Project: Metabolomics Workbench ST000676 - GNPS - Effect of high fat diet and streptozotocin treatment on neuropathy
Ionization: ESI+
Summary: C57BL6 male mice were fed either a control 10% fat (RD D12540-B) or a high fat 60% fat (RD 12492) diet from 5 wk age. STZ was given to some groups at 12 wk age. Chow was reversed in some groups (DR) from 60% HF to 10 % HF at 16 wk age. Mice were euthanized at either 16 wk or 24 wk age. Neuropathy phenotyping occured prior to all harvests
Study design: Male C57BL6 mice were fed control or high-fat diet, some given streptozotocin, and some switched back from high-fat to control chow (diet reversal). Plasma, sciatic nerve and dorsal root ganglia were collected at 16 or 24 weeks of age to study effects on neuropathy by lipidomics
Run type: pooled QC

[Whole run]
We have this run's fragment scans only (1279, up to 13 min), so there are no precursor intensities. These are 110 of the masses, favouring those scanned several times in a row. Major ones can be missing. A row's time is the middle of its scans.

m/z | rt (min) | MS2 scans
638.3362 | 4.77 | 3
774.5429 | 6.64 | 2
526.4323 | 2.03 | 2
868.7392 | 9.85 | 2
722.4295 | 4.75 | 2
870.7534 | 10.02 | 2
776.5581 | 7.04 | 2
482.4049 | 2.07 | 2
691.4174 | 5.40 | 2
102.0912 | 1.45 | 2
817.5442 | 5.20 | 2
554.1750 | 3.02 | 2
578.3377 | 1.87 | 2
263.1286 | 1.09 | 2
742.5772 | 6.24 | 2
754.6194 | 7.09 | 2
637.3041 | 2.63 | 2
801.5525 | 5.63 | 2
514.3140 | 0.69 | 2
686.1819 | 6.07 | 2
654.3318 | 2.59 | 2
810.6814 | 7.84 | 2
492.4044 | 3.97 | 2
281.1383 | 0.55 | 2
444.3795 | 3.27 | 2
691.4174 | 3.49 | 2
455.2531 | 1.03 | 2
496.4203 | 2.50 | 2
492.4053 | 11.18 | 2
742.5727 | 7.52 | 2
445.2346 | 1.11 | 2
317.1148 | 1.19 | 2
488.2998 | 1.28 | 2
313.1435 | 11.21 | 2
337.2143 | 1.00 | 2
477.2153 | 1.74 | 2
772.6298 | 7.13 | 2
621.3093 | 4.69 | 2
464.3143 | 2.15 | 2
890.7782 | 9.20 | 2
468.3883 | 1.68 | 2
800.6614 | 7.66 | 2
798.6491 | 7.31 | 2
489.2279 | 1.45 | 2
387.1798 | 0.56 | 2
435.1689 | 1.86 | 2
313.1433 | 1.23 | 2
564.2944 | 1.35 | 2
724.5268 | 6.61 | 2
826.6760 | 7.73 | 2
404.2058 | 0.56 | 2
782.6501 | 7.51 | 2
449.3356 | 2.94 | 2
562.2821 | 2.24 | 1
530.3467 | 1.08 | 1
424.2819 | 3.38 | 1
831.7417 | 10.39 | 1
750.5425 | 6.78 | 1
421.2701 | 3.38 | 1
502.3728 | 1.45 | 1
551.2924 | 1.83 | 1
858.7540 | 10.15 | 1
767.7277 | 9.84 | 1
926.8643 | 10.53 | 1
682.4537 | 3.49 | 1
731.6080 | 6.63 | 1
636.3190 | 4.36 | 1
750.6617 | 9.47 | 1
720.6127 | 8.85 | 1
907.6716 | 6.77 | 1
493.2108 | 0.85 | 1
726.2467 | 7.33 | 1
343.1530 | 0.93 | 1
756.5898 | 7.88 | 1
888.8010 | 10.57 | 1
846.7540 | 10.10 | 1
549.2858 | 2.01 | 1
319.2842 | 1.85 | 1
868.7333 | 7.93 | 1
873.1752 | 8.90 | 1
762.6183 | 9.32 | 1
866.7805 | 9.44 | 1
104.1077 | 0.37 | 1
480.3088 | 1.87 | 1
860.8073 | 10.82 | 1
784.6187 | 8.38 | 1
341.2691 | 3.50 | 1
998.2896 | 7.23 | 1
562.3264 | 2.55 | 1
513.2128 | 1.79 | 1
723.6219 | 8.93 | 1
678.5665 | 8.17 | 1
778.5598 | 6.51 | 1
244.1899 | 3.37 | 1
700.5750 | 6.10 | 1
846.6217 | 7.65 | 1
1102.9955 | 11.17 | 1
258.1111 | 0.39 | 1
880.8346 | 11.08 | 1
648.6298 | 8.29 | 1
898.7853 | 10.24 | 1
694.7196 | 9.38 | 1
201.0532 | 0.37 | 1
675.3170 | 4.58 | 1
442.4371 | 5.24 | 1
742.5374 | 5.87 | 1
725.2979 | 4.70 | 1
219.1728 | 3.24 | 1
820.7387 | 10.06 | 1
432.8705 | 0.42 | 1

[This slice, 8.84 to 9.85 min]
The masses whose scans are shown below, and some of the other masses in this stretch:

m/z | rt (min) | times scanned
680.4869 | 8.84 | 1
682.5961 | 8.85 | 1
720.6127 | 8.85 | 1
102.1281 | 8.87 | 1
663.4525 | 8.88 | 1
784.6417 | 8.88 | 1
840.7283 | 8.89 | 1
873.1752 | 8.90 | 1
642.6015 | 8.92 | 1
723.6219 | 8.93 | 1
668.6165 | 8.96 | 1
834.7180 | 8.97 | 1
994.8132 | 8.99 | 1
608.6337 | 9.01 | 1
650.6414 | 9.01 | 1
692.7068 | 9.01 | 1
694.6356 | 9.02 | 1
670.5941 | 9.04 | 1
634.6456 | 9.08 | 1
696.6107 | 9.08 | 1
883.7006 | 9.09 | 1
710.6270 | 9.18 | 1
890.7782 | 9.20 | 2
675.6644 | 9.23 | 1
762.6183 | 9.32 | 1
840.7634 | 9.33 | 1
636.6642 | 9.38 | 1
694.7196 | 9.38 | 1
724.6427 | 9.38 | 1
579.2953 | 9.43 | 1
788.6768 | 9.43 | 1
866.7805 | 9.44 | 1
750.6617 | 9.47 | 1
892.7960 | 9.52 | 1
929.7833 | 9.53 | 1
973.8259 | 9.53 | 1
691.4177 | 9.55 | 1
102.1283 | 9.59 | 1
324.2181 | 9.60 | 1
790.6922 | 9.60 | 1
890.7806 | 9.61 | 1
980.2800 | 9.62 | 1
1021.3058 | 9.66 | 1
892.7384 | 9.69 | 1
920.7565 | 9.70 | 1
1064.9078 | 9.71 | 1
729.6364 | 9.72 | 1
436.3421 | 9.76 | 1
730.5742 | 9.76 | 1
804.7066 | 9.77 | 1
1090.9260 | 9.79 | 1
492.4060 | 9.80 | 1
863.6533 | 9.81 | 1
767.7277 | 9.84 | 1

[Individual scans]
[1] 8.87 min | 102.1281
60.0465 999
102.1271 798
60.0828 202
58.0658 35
Best ion formula, uncertain: C6H16N+.

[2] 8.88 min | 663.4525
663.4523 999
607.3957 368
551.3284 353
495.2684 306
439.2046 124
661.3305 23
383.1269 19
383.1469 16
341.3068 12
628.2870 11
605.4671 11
Best ion formula, uncertain: C42H64O4P+. This spectrum alone may not be enough to confirm it.

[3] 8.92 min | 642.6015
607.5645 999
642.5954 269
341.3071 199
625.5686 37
Best ion formula, uncertain: C39H80NO5+.
Peaks: 642.5954 C39H80NO5+ precursor | 607.5645 C39H75O4+ (H2O + NH3 lost) | 341.3071 C24H39N+•

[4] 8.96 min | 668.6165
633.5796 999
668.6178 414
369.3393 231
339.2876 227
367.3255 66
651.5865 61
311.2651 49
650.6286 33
Likely formula C41H78O5 ([M+NH4]+, ion C41H82NO5+). Confidence 0.91. Likely class: Glycerolipids. A better scan would help confirm this.
Peaks: 668.6178 C41H82NO5+ precursor | 633.5796 C41H77O4+ (H2O + NH3 lost) | 339.2876 C21H39O3+

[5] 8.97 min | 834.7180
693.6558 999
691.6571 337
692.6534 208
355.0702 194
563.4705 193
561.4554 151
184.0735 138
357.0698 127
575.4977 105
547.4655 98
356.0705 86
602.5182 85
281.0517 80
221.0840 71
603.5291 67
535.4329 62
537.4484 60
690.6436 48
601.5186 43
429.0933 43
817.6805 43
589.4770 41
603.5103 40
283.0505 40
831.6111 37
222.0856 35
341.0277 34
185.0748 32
Best ion formula, uncertain: C51H96NO7+. Confidence 0.52.
Peaks: 693.6558 C48H85O2+ | 692.6534 C44H86NO4+ (C7H10O3 lost) | 691.6571 C45H87O4+ (C6H9NO3 lost) | 601.5186 C39H69O4+ | 537.4484 C33H61O5+ | 535.4329 C33H59O5+

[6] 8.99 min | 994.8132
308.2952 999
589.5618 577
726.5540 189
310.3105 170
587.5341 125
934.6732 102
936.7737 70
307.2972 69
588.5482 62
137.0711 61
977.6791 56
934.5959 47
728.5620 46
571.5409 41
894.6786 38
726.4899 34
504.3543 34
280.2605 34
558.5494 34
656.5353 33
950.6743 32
Best ion formula, uncertain: C59H113NO8P+. A better scan would help confirm this. Confidence 0.78.
Peaks: 936.7737 C56H107NO7P+ (C3H6O lost) | 726.5540 C42H79O7P+• | 588.5482 C35H75NO3P+ | 571.5409 C39H71O2+ | 310.3105 C20H40NO+ | 308.2952 C20H38NO+

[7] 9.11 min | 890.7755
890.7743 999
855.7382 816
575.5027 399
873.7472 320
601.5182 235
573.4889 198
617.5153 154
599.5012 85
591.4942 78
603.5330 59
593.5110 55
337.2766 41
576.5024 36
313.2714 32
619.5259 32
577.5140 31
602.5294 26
Best ion formula, uncertain: C55H104NO7+.
Peaks: 890.7743 C55H104NO7+ precursor | 855.7382 C55H99O6+ (H2O + NH3 lost) | 617.5153 C39H69O5+ | 603.5330 C39H71O4+ | 601.5182 C39H69O4+ | 593.5110 C37H69O5+ | 591.4942 C37H67O5+ | 575.5027 C37H67O4+ | 573.4889 C37H65O4+

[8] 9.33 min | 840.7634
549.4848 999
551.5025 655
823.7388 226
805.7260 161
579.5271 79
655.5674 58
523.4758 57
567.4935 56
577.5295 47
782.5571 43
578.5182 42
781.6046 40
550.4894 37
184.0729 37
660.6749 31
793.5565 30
Best ion formula, uncertain: C51H102NO7+. A better scan would help confirm this. Confidence 0.75.
Peaks: 823.7388 C51H99O7+ (NH3 lost) | 805.7260 C51H97O6+ (H2O + NH3 lost) | 551.5025 C35H67O4+

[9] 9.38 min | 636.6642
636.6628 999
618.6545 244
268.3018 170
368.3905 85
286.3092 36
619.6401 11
Tentatively N-[(2S,3R)-3-hydroxyoctadecan-2-yl]tetracosanamide, CCCCCCCCCCCCCCCCCCCCCCCC(=O)NC(C)C(O)CCCCCCCCCCCCCCC or a related isomer (C42H85NO2, [M+H]+). Confidence 0.53.
Peaks: 636.6628 C42H86NO2+ precursor | 619.6401 C42H83O2+ (NH3 lost) | 618.6545 C42H84NO+ (H2O lost) | 286.3092 C18H40NO+

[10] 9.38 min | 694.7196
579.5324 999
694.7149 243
Reads as inorganic or metal-containing ion. Confidence 0.80.

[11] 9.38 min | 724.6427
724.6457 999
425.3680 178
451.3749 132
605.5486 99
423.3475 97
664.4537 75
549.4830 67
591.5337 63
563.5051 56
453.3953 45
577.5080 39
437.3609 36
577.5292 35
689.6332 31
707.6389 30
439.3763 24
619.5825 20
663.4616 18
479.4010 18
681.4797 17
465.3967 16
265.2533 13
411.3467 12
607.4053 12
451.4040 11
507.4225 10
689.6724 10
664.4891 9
The ion is C44H86NO6+. Confidence 0.97. Likely class: Glycerolipids.
Peaks: 724.6457 C44H86NO6+ precursor | 689.6332 C44H83NO4+• | 605.5486 C39H73O4+ (C5H13NO2 lost) | 591.5337 C38H71O4+ (C6H15NO2 lost) | 577.5080 C36H67NO4+• | 563.5051 C36H67O4+ (C8H19NO2 lost) | 453.3953 C28H53O4+ | 451.3749 C28H51O4+ | 439.3763 C27H51O4+ | 437.3609 C27H49O4+ | 423.3475 C26H47O4+ | 411.3467 C25H47O4+ | 265.2533 C18H33O+

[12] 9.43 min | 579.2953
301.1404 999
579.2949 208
Best ion formula, uncertain: C32H44NaO8+. A better scan would help confirm this. Confidence 0.87.
Peaks: 579.2949 C32H44NaO8+ precursor | 301.1404 C16H22NaO4+

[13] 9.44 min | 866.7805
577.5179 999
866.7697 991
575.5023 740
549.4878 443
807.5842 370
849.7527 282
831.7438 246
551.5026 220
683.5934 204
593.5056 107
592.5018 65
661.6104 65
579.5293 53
Best ion formula, uncertain: C53H104NO7+.
Peaks: 866.7697 C53H104NO7+ precursor | 849.7527 C53H101O7+ (NH3 lost) | 831.7438 C53H99O6+ (H2O + NH3 lost) | 661.6104 C43H81O4+ | 577.5179 C37H69O4+ | 551.5026 C35H67O4+ | 549.4878 C35H65O4+

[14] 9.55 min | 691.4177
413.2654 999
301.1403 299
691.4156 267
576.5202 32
Best ion formula, uncertain: C40H60NaO8+. Confidence 0.68.
Peaks: 691.4156 C40H60NaO8+ precursor | 413.2654 C24H38NaO4+ | 301.1403 C16H22NaO4+

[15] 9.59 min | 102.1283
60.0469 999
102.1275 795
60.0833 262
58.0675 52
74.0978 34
Best ion formula, uncertain: C6H16N+. Some main peaks are unassigned, so the spectrum may be mixed.

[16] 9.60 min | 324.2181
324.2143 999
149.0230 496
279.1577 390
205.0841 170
The ion is C18H30NO4+. A better scan would help confirm this. Confidence 0.94.
Peaks: 324.2143 C18H30NO4+ precursor | 279.1577 C16H23O4+ (C2H7N lost) | 149.0230 C8H5O3+

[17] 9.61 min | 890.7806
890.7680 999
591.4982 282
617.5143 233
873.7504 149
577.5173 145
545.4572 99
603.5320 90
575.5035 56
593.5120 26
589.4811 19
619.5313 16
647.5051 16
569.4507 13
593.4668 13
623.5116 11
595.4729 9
Best ion formula, uncertain: C55H104NO7+.
Peaks: 873.7504 C55H101O7+ (NH3 lost) | 619.5313 C39H71O5+ | 617.5143 C39H69O5+ | 603.5320 C39H71O4+ | 593.5120 C37H69O5+ | 591.4982 C37H67O5+ | 589.4811 C37H65O5+ | 577.5173 C37H69O4+ | 575.5035 C37H67O4+ | 545.4572 C35H61O4+

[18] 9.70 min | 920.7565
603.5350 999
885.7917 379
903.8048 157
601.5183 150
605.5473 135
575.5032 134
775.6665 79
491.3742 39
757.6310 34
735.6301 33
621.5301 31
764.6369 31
Best ion formula, uncertain: C59H100NO6+.

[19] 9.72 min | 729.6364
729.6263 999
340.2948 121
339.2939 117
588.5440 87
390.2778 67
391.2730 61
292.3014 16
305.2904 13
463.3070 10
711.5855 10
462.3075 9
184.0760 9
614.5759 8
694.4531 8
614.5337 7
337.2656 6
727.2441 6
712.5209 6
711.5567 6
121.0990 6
The ion is C45H86NaO5+. Another ion of the same compound would help confirm this.

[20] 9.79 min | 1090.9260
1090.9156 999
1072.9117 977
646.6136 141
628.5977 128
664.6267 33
Tentatively CCCCCCC=CCCCCCCCCCC(=O)OC1C(OCC(NC(=O)C(O)CCCCCCCCCCCCCCC=CCCCCCCCC)C(O)C=CCCCCCCCCCCC)OC(CO)C(O)C1O or a related isomer (C66H123NO10, [M+H]+). Confidence 0.53. Likely class: Sphingolipids.
Peaks: 1090.9156 C66H124NO10+ precursor | 1072.9117 C66H122NO9+ (H2O lost) | 646.6136 C42H80NO3+

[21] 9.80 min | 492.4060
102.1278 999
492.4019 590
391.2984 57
Best ion formula, uncertain: C30H54NO4+. A better scan would help confirm this. Confidence 0.79.

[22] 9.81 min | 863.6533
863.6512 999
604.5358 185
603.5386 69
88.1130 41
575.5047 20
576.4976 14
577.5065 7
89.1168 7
Best ion formula, uncertain: C53H92KO6+.
Peaks: 863.6512 C53H92KO6+ precursor | 604.5358 C41H73K+• | 575.5047 C37H67O4+

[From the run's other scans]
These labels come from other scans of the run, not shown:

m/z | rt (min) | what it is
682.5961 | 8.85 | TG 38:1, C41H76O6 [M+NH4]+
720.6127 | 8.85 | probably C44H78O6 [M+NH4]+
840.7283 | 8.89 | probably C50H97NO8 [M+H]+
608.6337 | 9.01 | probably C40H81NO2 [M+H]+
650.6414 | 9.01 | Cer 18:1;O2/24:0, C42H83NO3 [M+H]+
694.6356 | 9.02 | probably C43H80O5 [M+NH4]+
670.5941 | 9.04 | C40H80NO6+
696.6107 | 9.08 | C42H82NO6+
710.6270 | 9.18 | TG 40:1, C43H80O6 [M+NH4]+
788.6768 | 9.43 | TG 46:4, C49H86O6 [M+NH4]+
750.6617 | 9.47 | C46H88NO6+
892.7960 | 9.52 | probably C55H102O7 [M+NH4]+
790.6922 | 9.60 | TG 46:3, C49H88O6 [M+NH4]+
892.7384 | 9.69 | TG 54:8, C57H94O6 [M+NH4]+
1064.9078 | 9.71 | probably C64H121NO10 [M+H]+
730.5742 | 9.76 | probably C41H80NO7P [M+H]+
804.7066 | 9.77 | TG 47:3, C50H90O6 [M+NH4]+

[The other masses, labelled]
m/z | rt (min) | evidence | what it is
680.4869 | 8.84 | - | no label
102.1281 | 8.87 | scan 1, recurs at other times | tentatively C6H16N+ (perhaps background, or a peak's tail)
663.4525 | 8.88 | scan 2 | tentatively C42H64O4P+
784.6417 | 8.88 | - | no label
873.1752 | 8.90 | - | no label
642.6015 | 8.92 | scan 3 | tentatively C39H80NO5+
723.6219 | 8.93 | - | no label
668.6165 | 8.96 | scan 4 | probably C41H78O5 [M+NH4]+
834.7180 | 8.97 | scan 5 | tentatively C51H96NO7+
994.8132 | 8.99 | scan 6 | tentatively C59H113NO8P+
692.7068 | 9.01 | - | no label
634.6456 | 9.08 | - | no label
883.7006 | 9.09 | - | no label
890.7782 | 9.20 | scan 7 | tentatively C55H104NO7+
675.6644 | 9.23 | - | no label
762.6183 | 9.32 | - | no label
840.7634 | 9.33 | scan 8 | tentatively C51H102NO7+
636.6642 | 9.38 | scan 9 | tentatively N-[(2S,3R)-3-hydroxyoctadecan-2-yl]tetracosanamide or an isomer, C42H85NO2 [M+H]+
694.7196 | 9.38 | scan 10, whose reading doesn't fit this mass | no label
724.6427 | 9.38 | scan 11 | C44H86NO6+
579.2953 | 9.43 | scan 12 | tentatively C32H44NaO8+
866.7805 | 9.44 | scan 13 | tentatively C53H104NO7+
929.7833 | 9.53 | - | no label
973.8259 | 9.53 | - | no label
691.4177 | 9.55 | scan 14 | tentatively C40H60NaO8+
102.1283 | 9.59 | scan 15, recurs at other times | tentatively C6H16N+ (the spectrum may be mixed) (perhaps background, or a peak's tail)
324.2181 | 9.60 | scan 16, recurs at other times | probably C18H30NO4+ (perhaps background, or a peak's tail)
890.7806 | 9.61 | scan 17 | tentatively C55H104NO7+
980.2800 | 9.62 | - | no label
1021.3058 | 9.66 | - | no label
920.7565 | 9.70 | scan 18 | perhaps an isotope peak of C59H100NO6+
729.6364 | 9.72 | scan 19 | probably C45H86NaO5+
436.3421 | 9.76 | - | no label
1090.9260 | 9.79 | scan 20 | tentatively CCCCCCC=CCCCCCCCCCC(=O)OC1C(OCC(NC(=O)C(O)CCCCCCCCCCCCCCC=CCCCCCCCC)C(O)C=CCCCCCCCCCCC)OC(CO)C(O)C1O or an isomer, C66H123NO10 [M+H]+
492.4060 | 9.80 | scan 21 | tentatively C30H54NO4+
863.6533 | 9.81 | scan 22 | tentatively C53H92KO6+
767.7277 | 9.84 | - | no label